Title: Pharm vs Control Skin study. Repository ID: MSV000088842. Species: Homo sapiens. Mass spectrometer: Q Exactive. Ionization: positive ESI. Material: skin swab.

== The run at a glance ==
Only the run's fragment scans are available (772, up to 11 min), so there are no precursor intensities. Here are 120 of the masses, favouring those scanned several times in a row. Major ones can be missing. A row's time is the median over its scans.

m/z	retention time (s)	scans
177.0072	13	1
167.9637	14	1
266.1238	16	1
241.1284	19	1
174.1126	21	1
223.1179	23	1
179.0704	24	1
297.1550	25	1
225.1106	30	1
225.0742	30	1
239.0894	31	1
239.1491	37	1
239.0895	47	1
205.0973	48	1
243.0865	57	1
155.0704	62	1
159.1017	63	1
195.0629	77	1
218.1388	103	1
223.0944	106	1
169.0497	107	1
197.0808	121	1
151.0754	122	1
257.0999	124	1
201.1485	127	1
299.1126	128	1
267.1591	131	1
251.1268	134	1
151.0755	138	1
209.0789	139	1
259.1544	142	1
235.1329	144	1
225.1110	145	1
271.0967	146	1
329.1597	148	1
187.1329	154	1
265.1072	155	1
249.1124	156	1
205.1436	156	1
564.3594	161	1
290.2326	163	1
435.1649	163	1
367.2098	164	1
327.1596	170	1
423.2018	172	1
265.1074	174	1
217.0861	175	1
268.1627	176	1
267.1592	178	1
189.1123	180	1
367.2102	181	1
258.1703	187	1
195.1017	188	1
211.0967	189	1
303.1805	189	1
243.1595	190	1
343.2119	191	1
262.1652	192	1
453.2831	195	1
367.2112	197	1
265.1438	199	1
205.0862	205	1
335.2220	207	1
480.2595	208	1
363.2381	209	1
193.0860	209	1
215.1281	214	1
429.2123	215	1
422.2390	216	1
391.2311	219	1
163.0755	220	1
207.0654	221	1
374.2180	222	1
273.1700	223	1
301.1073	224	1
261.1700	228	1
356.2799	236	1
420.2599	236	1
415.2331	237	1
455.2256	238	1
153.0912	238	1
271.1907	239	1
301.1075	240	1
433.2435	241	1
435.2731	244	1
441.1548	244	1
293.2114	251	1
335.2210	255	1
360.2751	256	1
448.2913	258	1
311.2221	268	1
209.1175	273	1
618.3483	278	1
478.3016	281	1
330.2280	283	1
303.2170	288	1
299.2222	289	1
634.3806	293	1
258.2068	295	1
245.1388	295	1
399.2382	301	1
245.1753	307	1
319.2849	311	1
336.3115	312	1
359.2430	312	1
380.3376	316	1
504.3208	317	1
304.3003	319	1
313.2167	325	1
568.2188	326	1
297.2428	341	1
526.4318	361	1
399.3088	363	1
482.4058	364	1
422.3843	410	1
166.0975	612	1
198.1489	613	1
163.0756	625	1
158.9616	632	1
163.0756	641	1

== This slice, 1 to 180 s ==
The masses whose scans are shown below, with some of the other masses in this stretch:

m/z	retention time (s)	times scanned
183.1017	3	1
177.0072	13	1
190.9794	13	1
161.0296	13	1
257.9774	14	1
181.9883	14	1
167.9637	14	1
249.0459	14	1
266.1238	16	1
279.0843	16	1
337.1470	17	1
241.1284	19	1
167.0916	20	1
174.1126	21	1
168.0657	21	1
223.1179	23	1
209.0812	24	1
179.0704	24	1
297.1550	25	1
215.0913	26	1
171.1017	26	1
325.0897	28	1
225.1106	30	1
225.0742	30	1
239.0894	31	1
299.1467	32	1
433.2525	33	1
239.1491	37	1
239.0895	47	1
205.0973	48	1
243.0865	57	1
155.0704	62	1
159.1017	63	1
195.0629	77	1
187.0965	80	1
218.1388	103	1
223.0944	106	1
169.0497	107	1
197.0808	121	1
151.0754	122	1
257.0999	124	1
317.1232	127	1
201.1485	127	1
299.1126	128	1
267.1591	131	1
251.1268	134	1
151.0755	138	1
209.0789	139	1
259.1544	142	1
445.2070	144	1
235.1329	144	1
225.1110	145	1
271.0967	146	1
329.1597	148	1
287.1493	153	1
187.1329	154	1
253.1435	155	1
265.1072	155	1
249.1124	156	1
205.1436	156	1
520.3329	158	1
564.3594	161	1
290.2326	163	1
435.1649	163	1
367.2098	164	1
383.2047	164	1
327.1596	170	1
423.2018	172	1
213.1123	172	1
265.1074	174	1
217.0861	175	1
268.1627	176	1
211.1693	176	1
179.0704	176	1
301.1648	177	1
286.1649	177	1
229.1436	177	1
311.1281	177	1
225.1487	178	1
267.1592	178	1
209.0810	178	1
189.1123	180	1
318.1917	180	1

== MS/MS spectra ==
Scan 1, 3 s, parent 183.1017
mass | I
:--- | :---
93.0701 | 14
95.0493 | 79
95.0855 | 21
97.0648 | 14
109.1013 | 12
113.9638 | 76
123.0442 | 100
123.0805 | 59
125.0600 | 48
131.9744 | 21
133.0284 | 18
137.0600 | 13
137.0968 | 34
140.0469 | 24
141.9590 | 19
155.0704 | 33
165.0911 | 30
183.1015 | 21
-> Likely formula C10H14O3 ([M+H]+, ion C10H15O3+). Confidence 0.80.
Peaks:
93.0701 C7H9+ (C3H6O3 lost)
95.0493 C6H7O+ (C4H8O2 lost)
95.0855 C7H11+ (C3H4O3 lost)
97.0648 C6H9O+ (C4H6O2 lost)
109.1013 C8H13+ (C2H2O3 lost)
123.0442 C7H7O2+ (C3H8O lost)
123.0805 C8H11O+ (C2H4O2 lost)
125.0600 C7H9O2+ (C3H6O lost)
137.0600 C8H9O2+ (C2H6O lost)
137.0968 C9H13O+ (CH2O2 lost)
140.0469 C7H8O3+•
155.0704 C8H11O3+ (C2H4 lost)
165.0911 C10H13O2+ (H2O lost)
183.1015 C10H15O3+ (precursor)

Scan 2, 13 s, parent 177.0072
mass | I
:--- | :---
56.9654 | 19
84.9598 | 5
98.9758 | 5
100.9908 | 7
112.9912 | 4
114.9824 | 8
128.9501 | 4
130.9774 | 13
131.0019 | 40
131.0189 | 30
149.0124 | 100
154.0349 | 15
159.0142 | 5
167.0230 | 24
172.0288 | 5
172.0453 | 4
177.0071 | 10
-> Probably not a sample metabolite as such: calcium adduct ion, CaC4H9O5+. This scan alone may not settle the call. Confidence 0.95.

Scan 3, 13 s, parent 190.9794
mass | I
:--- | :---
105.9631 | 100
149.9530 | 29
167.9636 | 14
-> Likely inorganic or metal-containing ion. This scan alone may not settle the call. Confidence 0.78.

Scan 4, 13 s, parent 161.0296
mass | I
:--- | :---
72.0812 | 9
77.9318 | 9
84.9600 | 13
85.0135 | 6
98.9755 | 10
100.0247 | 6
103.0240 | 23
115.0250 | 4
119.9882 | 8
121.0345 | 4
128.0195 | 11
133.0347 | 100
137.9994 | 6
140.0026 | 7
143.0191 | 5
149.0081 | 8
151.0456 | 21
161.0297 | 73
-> Probably not a sample metabolite as such: magnesium adduct ion, MgC4H9O5+. This scan alone may not settle the call. Confidence 0.92.

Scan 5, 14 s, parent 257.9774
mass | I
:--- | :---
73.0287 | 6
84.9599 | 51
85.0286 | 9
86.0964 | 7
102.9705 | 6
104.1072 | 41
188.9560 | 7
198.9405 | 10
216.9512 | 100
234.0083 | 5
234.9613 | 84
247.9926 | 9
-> Likely inorganic or metal-containing ion. Confidence 0.80.

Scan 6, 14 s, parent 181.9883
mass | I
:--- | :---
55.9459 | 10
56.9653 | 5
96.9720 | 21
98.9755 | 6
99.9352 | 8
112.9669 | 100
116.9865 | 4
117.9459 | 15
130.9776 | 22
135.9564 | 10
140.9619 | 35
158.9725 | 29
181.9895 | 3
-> Likely inorganic or metal-containing ion. Confidence 0.80.

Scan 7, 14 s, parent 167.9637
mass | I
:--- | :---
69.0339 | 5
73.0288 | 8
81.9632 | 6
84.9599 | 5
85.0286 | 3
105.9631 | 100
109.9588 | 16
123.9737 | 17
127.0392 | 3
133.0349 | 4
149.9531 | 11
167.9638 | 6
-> Likely inorganic or metal-containing ion. Confidence 0.80.

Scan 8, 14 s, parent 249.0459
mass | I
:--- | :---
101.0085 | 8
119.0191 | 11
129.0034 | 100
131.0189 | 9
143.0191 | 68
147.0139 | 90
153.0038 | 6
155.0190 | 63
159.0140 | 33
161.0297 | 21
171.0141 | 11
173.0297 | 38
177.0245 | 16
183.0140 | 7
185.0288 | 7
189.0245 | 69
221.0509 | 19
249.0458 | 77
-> Mass differences fit CO to 221.0509, C2H4O2 to 189.0245.

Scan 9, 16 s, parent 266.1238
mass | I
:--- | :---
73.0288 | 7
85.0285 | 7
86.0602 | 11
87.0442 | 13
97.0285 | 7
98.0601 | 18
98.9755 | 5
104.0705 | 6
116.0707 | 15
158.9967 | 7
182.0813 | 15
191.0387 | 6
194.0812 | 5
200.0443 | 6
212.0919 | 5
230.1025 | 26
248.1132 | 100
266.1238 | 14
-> Likely formula C10H19NO7 ([M+H]+, ion C10H20NO7+). Confidence 0.96. Likely class: Carboxylic acids and derivatives.
Peaks:
73.0288 C3H5O2+ (C7H15NO5 lost)
85.0285 C4H5O2+ (C6H15NO5 lost)
86.0602 C4H8NO+ (C6H12O6 lost)
87.0442 C4H7O2+ (C6H13NO5 lost)
97.0285 C5H5O2+
98.0601 C5H8NO+ (C5H12O6 lost)
104.0705 C4H10NO2+ (C6H10O5 lost)
116.0707 C5H10NO2+ (C5H10O5 lost)
182.0813 C9H12NO3+
194.0812 C10H12NO3+
212.0919 C10H14NO4+ (3 H2O lost)
230.1025 C10H16NO5+ (2 H2O lost)
248.1132 C10H18NO6+ (H2O lost)
266.1238 C10H20NO7+ (precursor)
Chance of each structure for C10H19NO7 [M+H]+:
1-[(3-carboxypropyl)amino]-1-deoxy-fructofuranose, O=C(O)CCCNCC1(O)OC(CO)C(O)C1O 0.30
O=C(O)CCCNCC1(O)OCC(O)C(O)C1O 0.09
O=C(O)CCCNC1C(O)OC(CO)C(O)C1O 0.06
O=C(O)CCCNCC(=O)C(O)C(O)C(O)CO 0.04
O=C(O)CCCNCC1OC(O)(CO)C(O)C1O 0.03
not listed 0.48

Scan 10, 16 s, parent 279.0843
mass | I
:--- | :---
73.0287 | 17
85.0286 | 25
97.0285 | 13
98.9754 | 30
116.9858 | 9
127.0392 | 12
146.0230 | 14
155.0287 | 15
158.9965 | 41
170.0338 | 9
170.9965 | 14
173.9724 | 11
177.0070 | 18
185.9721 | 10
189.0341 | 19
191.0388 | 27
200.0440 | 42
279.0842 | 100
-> Best ion formula, uncertain: C9H20KO7+. This ion alone may not settle the call.

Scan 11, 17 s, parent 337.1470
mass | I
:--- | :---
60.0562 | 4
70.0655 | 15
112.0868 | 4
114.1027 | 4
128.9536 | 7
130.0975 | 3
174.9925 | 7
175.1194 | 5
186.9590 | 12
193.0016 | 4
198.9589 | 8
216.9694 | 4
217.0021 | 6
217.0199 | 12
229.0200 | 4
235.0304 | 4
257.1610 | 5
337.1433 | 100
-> By mass alone: 130.0975 C5H12N3O+, 114.1027 C5H12N3+, 112.0868 C5H10N3+, 70.0655 C4H8N+. Commonly read as 70.0655 (proline immonium), though other structures fit.

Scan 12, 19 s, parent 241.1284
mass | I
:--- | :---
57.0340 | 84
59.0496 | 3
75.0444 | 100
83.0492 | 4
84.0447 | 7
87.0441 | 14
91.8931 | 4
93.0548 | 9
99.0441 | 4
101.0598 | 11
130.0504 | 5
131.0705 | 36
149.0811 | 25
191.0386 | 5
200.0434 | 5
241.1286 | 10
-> Likely formula C9H20O7 ([M+H]+, ion C9H21O7+). Confidence 0.99. Likely class: Glycerolipids.
Peaks:
57.0340 C3H5O+
75.0444 C3H7O2+ (C6H14O5 lost)
87.0441 C4H7O2+
93.0548 C3H9O3+ (C6H12O4 lost)
99.0441 C5H7O2+
101.0598 C5H9O2+
131.0705 C6H11O3+
149.0811 C6H13O4+ (C3H8O3 lost)
241.1286 C9H21O7+ (precursor)
Chance of each structure for C9H20O7 [M+H]+:
OCC(O)COCC(O)COCC(O)CO 0.24
OCC(O)COCC(CO)OCC(O)CO 0.05
OCC(O)COCC(O)COC(CO)CO 0.05
OCC(CO)OCC(O)COC(CO)CO 0.04
OCC(CO)OCC(CO)OC(CO)CO 0.03
not listed 0.59

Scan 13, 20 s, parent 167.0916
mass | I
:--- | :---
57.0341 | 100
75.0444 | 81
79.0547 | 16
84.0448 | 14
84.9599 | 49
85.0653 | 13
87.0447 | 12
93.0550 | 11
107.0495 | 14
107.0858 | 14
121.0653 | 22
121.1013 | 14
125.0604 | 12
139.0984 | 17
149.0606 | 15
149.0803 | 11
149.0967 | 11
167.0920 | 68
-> Likely formula C6H14O5 ([M+H]+, ion C6H15O5+). Confidence 0.99.
Peaks:
57.0341 C3H5O+
75.0444 C3H7O2+ (C3H8O3 lost)
85.0653 C5H9O+
87.0447 C4H7O2+
93.0550 C3H9O3+ (C3H6O2 lost)
149.0803 C6H13O4+ (H2O lost)
167.0920 C6H15O5+ (precursor)
Chance of each structure for C6H14O5 [M+H]+:
Diglycerol, OCC(O)COCC(O)CO 0.23
not listed 0.77

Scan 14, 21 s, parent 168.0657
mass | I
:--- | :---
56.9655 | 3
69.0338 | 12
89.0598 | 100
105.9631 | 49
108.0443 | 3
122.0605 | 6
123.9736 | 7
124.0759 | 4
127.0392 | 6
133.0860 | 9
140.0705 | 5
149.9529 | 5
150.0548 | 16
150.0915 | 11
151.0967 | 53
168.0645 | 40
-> The ion is C8H10NO3+.

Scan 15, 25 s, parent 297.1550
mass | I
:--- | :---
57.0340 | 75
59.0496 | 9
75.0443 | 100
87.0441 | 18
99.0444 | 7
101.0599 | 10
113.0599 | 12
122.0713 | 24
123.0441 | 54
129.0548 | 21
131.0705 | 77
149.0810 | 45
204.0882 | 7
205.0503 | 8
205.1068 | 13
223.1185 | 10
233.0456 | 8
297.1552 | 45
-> The ion is C12H25O8+. This scan alone may not settle the call. Confidence 0.95.
Peaks:
57.0340 C3H5O+
59.0496 C3H7O+
75.0443 C3H7O2+
87.0441 C4H7O2+
99.0444 C5H7O2+
101.0599 C5H9O2+ (C7H16O6 lost)
113.0599 C6H9O2+
123.0441 C7H7O2+
129.0548 C6H9O3+
131.0705 C6H11O3+ (C6H14O5 lost)
149.0810 C6H13O4+ (C6H12O4 lost)
205.1068 C9H17O5+ (C3H8O3 lost)
223.1185 C9H19O6+ (C3H6O2 lost)
297.1552 C12H25O8+ (precursor)

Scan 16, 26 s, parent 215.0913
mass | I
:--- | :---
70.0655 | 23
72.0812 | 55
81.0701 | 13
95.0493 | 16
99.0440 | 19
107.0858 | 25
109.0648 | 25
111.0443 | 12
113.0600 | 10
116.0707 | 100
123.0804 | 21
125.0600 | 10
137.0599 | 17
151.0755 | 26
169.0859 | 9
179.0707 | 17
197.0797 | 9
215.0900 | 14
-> Mass differences fit 2 H2O to 179.0707, CH2O2 + H2O to 151.0755. By mass alone: 137.0599 C8H9O2+, 125.0600 C7H9O2+, 123.0804 C8H11O+, 113.0600 C6H9O2+, 111.0443 C6H7O2+, 109.0648 C7H9O+, 107.0858 C8H11+, 99.0440 C5H7O2+, 95.0493 C6H7O+, 81.0701 C6H9+, 72.0812 C4H10N+, 70.0655 C4H8N+. Commonly read as 70.0655 (proline immonium), though other structures fit.

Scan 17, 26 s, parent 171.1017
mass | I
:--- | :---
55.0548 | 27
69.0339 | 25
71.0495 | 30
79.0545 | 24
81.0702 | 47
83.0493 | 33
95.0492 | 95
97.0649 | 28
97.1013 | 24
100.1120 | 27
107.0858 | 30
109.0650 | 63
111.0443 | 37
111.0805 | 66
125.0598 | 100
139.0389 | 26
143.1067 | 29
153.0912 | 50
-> Likely formula C9H14O3 ([M+H]+, ion C9H15O3+). Confidence 0.85.
Peaks:
55.0548 C4H7+ (C5H8O3 lost)
69.0339 C4H5O+ (C5H10O2 lost)
71.0495 C4H7O+ (C5H8O2 lost)
79.0545 C6H7+ (C3H8O3 lost)
81.0702 C6H9+ (C3H6O3 lost)
83.0493 C5H7O+ (C4H8O2 lost)
95.0492 C6H7O+ (C3H8O2 lost)
97.0649 C6H9O+ (C3H6O2 lost)
97.1013 C7H13+ (C2H2O3 lost)
107.0858 C8H11+ (CH2O2 + H2O lost)
109.0650 C7H9O+ (C2H6O2 lost)
111.0443 C6H7O2+ (C3H8O lost)
111.0805 C7H11O+ (C2H4O2 lost)
125.0598 C7H9O2+ (C2H6O lost)
143.1067 C8H15O2+ (CO lost)
153.0912 C9H13O2+ (H2O lost)

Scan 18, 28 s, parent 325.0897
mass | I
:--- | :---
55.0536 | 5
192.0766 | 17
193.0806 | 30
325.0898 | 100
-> The ion is C13H18NaO8+. This ion alone may not settle the call.

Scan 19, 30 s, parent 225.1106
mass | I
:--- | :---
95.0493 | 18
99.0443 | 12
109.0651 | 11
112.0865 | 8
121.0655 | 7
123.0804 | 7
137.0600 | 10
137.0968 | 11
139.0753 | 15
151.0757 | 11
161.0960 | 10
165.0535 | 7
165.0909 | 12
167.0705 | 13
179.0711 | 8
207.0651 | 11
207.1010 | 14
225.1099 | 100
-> Best ion formula, uncertain: C10H18NaO4+. This scan alone may not settle the call. Confidence 0.81.
Peaks:
95.0493 C6H7O+
99.0443 C5H7O2+ (C5H11NaO2 lost)
109.0651 C7H9O+
121.0655 C8H9O+
123.0804 C8H11O+
137.0600 C8H9O2+
137.0968 C9H13O+
139.0753 C8H11O2+
151.0757 C9H11O2+
165.0909 C10H13O2+
225.1099 C10H18NaO4+ (precursor)

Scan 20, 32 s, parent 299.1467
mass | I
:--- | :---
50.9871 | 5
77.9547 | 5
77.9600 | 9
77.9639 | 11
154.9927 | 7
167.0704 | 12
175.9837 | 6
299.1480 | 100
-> Best ion formula, uncertain: C13H24NaO6+. This scan alone may not settle the call.

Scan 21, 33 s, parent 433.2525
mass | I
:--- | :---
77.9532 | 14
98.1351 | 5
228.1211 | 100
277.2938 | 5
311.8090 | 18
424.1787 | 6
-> [2M+Na]+ of C9H19NO4, probably Dexpanthenol, CC(C)(CO)C(O)C(=O)NCCCO. Confidence 0.79. Likely class: Fatty Acyls. This ion alone may not settle the call.
Peaks:
228.1211 C9H19NNaO4+

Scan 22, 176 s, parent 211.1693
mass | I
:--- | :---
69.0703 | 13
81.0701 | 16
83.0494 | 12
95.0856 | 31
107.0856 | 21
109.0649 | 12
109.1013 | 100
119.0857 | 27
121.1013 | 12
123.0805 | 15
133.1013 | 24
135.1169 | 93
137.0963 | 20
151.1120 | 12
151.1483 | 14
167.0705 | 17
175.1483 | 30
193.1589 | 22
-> Likely formula C13H22O2 ([M+H]+, ion C13H23O2+). Confidence 0.83.
Peaks:
69.0703 C5H9+ (C8H14O2 lost)
81.0701 C6H9+ (C7H14O2 lost)
83.0494 C5H7O+ (C8H16O lost)
95.0856 C7H11+ (C6H12O2 lost)
107.0856 C8H11+ (C5H12O2 lost)
109.0649 C7H9O+ (C6H14O lost)
109.1013 C8H13+ (C5H10O2 lost)
121.1013 C9H13+ (C4H10O2 lost)
123.0805 C8H11O+ (C5H12O lost)
133.1013 C10H13+
135.1169 C10H15+ (C3H8O2 lost)
137.0963 C9H13O+ (C4H10O lost)
151.1120 C10H15O+ (C3H8O lost)
151.1483 C11H19+ (C2H4O2 lost)
175.1483 C13H19+ (2 H2O lost)
193.1589 C13H21O+ (H2O lost)

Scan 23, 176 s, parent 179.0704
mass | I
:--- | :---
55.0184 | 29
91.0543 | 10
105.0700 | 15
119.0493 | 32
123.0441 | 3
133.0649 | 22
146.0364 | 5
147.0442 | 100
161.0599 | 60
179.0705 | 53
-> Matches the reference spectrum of Coniferyl aldehyde. Formula C10H10O3, ion [M+H]+, structure COc1cc(C=CC=O)ccc1O. Belongs to Phenols.
Peaks:
55.0184 C3H3O+ (C7H8O2 lost)
91.0543 C7H7+ benzyl/tropylium
105.0700 C8H9+ (C2H2O3 lost)
119.0493 C8H7O+ (C2H4O2 lost)
123.0441 C7H7O2+ (C3H4O lost)
133.0649 C9H9O+ (CH2O2 lost)
147.0442 C9H7O2+ coumaroyl acylium
161.0599 C10H9O2+ (H2O lost)
179.0705 C10H11O3+ (precursor)

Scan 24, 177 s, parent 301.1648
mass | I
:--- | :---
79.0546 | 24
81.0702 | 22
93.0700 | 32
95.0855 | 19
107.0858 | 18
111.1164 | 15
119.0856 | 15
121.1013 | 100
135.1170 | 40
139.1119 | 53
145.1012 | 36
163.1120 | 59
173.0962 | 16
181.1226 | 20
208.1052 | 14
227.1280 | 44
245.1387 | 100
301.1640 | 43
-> The ion is C15H25O6+. Confidence 0.99.
Peaks:
79.0546 C6H7+
81.0702 C6H9+
93.0700 C7H9+
95.0855 C7H11+
107.0858 C8H11+ (C7H14O6 lost)
111.1164 C8H15+ (C7H10O6 lost)
119.0856 C9H11+ (C6H14O6 lost)
121.1013 C9H13+ (C6H12O6 lost)
135.1170 C10H15+ (C5H10O6 lost)
139.1119 C9H15O+ (C6H10O5 lost)
145.1012 C11H13+
163.1120 C11H15O+ (C4H10O5 lost)
173.0962 C12H13O+
181.1226 C11H17O2+ (C4H8O4 lost)
227.1280 C12H19O4+ (C3H6O2 lost)
245.1387 C12H21O5+ (C3H4O lost)
301.1640 C15H25O6+ (precursor)

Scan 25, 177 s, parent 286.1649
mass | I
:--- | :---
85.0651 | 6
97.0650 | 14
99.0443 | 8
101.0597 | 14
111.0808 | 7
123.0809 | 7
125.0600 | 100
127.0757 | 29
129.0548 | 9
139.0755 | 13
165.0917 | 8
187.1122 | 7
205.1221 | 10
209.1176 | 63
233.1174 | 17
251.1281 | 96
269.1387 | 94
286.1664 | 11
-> Likely formula C14H20O5 ([M+NH4]+, ion C14H24NO5+). Confidence 0.99.
Peaks:
85.0651 C5H9O+
97.0650 C6H9O+ (C8H15NO4 lost)
99.0443 C5H7O2+ (C9H17NO3 lost)
101.0597 C5H9O2+ (C9H15NO3 lost)
111.0808 C7H11O+ (C7H13NO4 lost)
123.0809 C8H11O+ (C6H13NO4 lost)
125.0600 C7H9O2+ (C7H15NO3 lost)
127.0757 C7H11O2+ (C7H13NO3 lost)
129.0548 C6H9O3+ (C8H15NO2 lost)
139.0755 C8H11O2+ (C6H13NO3 lost)
165.0917 C10H13O2+ (C4H11NO3 lost)
187.1122 C13H15O+
205.1221 C13H17O2+
209.1176 C12H17O3+ (C2H7NO2 lost)
233.1174 C14H17O3+ (2 H2O + NH3 lost)
251.1281 C14H19O4+ (H2O + NH3 lost)
269.1387 C14H21O5+ (NH3 lost)
286.1664 C14H24NO5+ (precursor)
Chance of each structure for C14H20O5 [M+NH4]+:
CC1(C2CCC(C3(C)CCC(=O)O3)O2)CCC(=O)O1 0.47
not listed 0.53

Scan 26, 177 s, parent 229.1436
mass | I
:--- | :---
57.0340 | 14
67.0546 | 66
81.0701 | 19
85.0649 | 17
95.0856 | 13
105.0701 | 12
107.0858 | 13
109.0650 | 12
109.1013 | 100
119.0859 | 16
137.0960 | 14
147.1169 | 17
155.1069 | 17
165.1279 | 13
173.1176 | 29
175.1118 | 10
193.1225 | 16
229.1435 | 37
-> Likely formula C12H20O4 ([M+H]+, ion C12H21O4+). Confidence 0.90.
Peaks:
57.0340 C3H5O+ (C9H16O3 lost)
67.0546 C5H7+ (C7H14O4 lost)
81.0701 C6H9+ (C6H12O4 lost)
85.0649 C5H9O+ (C7H12O3 lost)
95.0856 C7H11+ (C5H10O4 lost)
105.0701 C8H9+
107.0858 C8H11+ (C4H10O4 lost)
109.0650 C7H9O+ (C5H12O3 lost)
109.1013 C8H13+ (C4H8O4 lost)
119.0859 C9H11+
137.0960 C9H13O+ (C3H8O3 lost)
147.1169 C11H15+
155.1069 C9H15O2+ (C3H6O2 lost)
165.1279 C11H17O+ (CH2O2 + H2O lost)
173.1176 C9H17O3+ (C3H4O lost)
175.1118 C12H15O+ (3 H2O lost)
193.1225 C12H17O2+ (2 H2O lost)
229.1435 C12H21O4+ (precursor)

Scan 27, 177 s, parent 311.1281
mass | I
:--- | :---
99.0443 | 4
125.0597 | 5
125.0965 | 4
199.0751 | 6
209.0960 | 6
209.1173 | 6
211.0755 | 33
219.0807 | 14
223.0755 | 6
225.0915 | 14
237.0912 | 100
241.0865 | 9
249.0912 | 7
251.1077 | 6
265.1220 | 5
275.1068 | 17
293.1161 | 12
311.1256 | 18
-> The ion is C19H19O4+. Confidence 1.00.
Peaks:
125.0597 C7H9O2+ (C12H10O2 lost)
125.0965 C8H13O+ (C11H6O3 lost)
199.0751 C13H11O2+ (C6H8O2 lost)
209.0960 C15H13O+ (C4H6O3 lost)
211.0755 C14H11O2+ (C5H8O2 lost)
219.0807 C16H11O+ (C3H8O3 lost)
223.0755 C15H11O2+ (C4H8O2 lost)
225.0915 C15H13O2+ (C4H6O2 lost)
237.0912 C16H13O2+ (C3H6O2 lost)
241.0865 C15H13O3+ (C4H6O lost)
249.0912 C17H13O2+ (C2H6O2 lost)
251.1077 C17H15O2+ (C2H4O2 lost)
265.1220 C18H17O2+ (CH2O2 lost)
275.1068 C19H15O2+ (2 H2O lost)
311.1256 C19H19O4+ (precursor)

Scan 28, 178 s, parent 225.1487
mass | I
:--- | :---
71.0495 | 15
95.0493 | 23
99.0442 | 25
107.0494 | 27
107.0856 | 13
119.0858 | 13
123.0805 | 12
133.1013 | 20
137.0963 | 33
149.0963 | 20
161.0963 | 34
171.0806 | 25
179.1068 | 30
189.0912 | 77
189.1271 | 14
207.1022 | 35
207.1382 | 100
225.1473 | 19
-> Likely formula C13H20O3 ([M+H]+, ion C13H21O3+). Confidence 0.92.
Peaks:
71.0495 C4H7O+ (C9H14O2 lost)
95.0493 C6H7O+ (C7H14O2 lost)
99.0442 C5H7O2+ (C8H14O lost)
107.0494 C7H7O+ (C6H14O2 lost)
107.0856 C8H11+ (C5H10O3 lost)
119.0858 C9H11+ (C4H10O3 lost)
123.0805 C8H11O+ (C5H10O2 lost)
133.1013 C10H13+ (C3H8O3 lost)
137.0963 C9H13O+ (C4H8O2 lost)
149.0963 C10H13O+ (C3H8O2 lost)
161.0963 C11H13O+
179.1068 C11H15O2+ (C2H6O lost)
189.1271 C13H17O+ (2 H2O lost)
207.1382 C13H19O2+ (H2O lost)
225.1473 C13H21O3+ (precursor)

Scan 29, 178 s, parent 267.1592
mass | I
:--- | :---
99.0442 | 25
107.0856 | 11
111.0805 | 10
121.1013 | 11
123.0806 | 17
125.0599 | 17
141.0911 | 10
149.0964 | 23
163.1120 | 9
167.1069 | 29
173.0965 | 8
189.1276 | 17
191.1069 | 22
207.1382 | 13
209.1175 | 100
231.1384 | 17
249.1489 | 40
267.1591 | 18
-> The ion is C15H23O4+. Confidence 1.00.
Peaks:
99.0442 C5H7O2+ (C10H16O2 lost)
107.0856 C8H11+ (C7H12O4 lost)
111.0805 C7H11O+ (C8H12O3 lost)
121.1013 C9H13+ (C6H10O4 lost)
123.0806 C8H11O+ (C7H12O3 lost)
125.0599 C7H9O2+ (C8H14O2 lost)
141.0911 C8H13O2+ (C7H10O2 lost)
149.0964 C10H13O+ (C5H10O3 lost)
163.1120 C11H15O+ (C4H8O3 lost)
167.1069 C10H15O2+ (C5H8O2 lost)
173.0965 C12H13O+
189.1276 C13H17O+ (C2H6O3 lost)
191.1069 C12H15O2+ (C3H8O2 lost)
207.1382 C13H19O2+ (C2H4O2 lost)
209.1175 C12H17O3+ (C3H6O lost)
231.1384 C15H19O2+ (2 H2O lost)
249.1489 C15H21O3+ (H2O lost)
267.1591 C15H23O4+ (precursor)

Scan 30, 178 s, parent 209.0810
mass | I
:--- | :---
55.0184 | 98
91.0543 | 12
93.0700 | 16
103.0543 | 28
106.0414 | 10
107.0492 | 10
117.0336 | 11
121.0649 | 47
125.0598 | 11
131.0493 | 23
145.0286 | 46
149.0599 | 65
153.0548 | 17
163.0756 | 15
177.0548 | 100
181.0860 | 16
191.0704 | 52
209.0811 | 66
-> [M+H]+, C11H12O4, COc1cc(C=CC=O)cc(OC)c1O, Sinapaldehyde [level 2]. Compound class: Phenols.
Peaks:
55.0184 C3H3O+ (C8H10O3 lost)
91.0543 C7H7+ benzyl/tropylium
93.0700 C7H9+ (C4H4O4 lost)
103.0543 C8H7+ (C3H6O4 lost)
107.0492 C7H7O+ (C4H6O3 lost)
117.0336 C8H5O+ (C3H8O3 lost)
121.0649 C8H9O+ (C3H4O3 lost)
131.0493 C9H7O+ (C2H6O3 lost)
145.0286 C9H5O2+
149.0599 C9H9O2+ (C2H4O2 lost)
153.0548 C8H9O3+ (C3H4O lost)
177.0548 C10H9O3+ feruloyl acylium
191.0704 C11H11O3+ (H2O lost)
209.0811 C11H13O4+ (precursor)

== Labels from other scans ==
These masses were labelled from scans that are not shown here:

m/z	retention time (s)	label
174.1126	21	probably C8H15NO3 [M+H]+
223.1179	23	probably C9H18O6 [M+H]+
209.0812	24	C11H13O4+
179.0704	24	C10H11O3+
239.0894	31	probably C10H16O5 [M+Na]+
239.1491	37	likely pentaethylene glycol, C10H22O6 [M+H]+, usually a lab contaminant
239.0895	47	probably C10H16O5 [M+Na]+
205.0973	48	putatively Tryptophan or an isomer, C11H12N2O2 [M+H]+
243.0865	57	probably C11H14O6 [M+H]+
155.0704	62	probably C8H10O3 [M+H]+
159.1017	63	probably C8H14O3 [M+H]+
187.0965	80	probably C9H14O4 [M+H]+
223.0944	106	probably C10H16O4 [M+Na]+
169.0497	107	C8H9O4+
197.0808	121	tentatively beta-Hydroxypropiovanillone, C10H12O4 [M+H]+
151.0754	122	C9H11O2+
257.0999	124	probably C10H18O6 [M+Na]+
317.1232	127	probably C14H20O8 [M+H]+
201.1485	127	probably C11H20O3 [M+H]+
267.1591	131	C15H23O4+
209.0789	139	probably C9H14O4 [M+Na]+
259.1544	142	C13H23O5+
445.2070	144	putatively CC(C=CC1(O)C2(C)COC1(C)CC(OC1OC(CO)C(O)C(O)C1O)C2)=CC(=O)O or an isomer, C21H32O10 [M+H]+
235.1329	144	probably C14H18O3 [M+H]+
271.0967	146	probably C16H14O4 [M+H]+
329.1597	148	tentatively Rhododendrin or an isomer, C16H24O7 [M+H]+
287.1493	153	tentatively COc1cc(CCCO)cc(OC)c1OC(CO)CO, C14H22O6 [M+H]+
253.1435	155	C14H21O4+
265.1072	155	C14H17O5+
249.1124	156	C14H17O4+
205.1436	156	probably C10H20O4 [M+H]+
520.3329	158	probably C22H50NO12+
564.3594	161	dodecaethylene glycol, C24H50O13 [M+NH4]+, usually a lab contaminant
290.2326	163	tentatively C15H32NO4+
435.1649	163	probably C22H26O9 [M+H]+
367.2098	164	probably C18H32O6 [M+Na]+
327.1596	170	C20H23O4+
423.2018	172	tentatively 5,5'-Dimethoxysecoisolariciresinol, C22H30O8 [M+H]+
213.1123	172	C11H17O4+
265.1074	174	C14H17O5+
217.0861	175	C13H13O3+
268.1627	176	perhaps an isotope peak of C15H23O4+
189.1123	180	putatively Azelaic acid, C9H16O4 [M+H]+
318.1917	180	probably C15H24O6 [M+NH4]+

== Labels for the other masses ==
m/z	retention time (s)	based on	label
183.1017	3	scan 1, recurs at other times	probably C10H14O3 [M+H]+ (perhaps background, or a peak's tail)
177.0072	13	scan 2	probably a calcium adduct ion
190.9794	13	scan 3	probably an inorganic or metal-containing ion
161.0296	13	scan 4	probably a magnesium adduct ion
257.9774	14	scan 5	probably an inorganic or metal-containing ion
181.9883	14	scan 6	probably an inorganic or metal-containing ion
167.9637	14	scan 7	probably an inorganic or metal-containing ion
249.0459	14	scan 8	not assigned
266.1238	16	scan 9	probably C10H19NO7 [M+H]+
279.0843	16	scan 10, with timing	probably [M+K]+ of the molecule that gives 241.1284 (C9H20O7)
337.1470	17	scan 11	not assigned
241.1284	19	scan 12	probably C9H20O7 [M+H]+
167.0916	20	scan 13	probably C6H14O5 [M+H]+
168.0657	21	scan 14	probably C8H10NO3+
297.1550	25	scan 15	probably C12H25O8+
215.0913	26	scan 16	not assigned
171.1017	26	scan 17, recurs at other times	probably C9H14O3 [M+H]+ (perhaps background, or a peak's tail)
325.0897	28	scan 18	probably C13H18NaO8+
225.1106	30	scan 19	tentatively C10H18NaO4+
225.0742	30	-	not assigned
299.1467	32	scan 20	tentatively C13H24NaO6+
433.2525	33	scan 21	likely Dexpanthenol, C9H19NO4 [2M+Na]+
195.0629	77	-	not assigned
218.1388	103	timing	probably [M+NH4]+ of the molecule that gives 223.0944 (C10H16O4)
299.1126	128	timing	probably [M+H-H2O]+ of the molecule that gives 317.1232 (C14H20O8)
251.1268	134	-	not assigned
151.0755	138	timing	probably [M+H-2H2O]+ of the molecule that gives 209.0789 (C9H14O4)
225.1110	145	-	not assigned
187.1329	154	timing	probably [M+H-H2O]+ of the molecule that gives 205.1436 (C10H20O4)
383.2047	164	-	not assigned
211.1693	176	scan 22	probably C13H22O2 [M+H]+
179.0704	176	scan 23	putatively Coniferyl aldehyde, C10H10O3 [M+H]+
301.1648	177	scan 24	C15H25O6+
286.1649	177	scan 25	probably C14H20O5 [M+NH4]+
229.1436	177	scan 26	probably C12H20O4 [M+H]+
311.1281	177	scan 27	C19H19O4+
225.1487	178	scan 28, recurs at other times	probably C13H20O3 [M+H]+ (perhaps background, or a peak's tail)
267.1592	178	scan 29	C15H23O4+
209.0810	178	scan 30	putatively Sinapaldehyde, C11H12O4 [M+H]+

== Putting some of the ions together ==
- At 19 s, 2 masses probably come from one molecule, C9H20O7: 241.1284 [M+H]+ and 279.0843 [M+K]+.
- At 106 s, 2 masses probably come from one molecule, C10H16O4: 223.0944 [M+Na]+ and 218.1388 [M+NH4]+.
- At 127 s, 2 masses probably come from one molecule, C14H20O8: 317.1232 [M+H]+ and 299.1126 [M+H-H2O]+.
- At 139 s, 2 masses probably come from one molecule, C9H14O4: 209.0789 [M+Na]+ and 151.0755 [M+H-2H2O]+.
- At 156 s, 2 masses probably come from one molecule, C10H20O4: 205.1436 [M+H]+ and 187.1329 [M+H-H2O]+.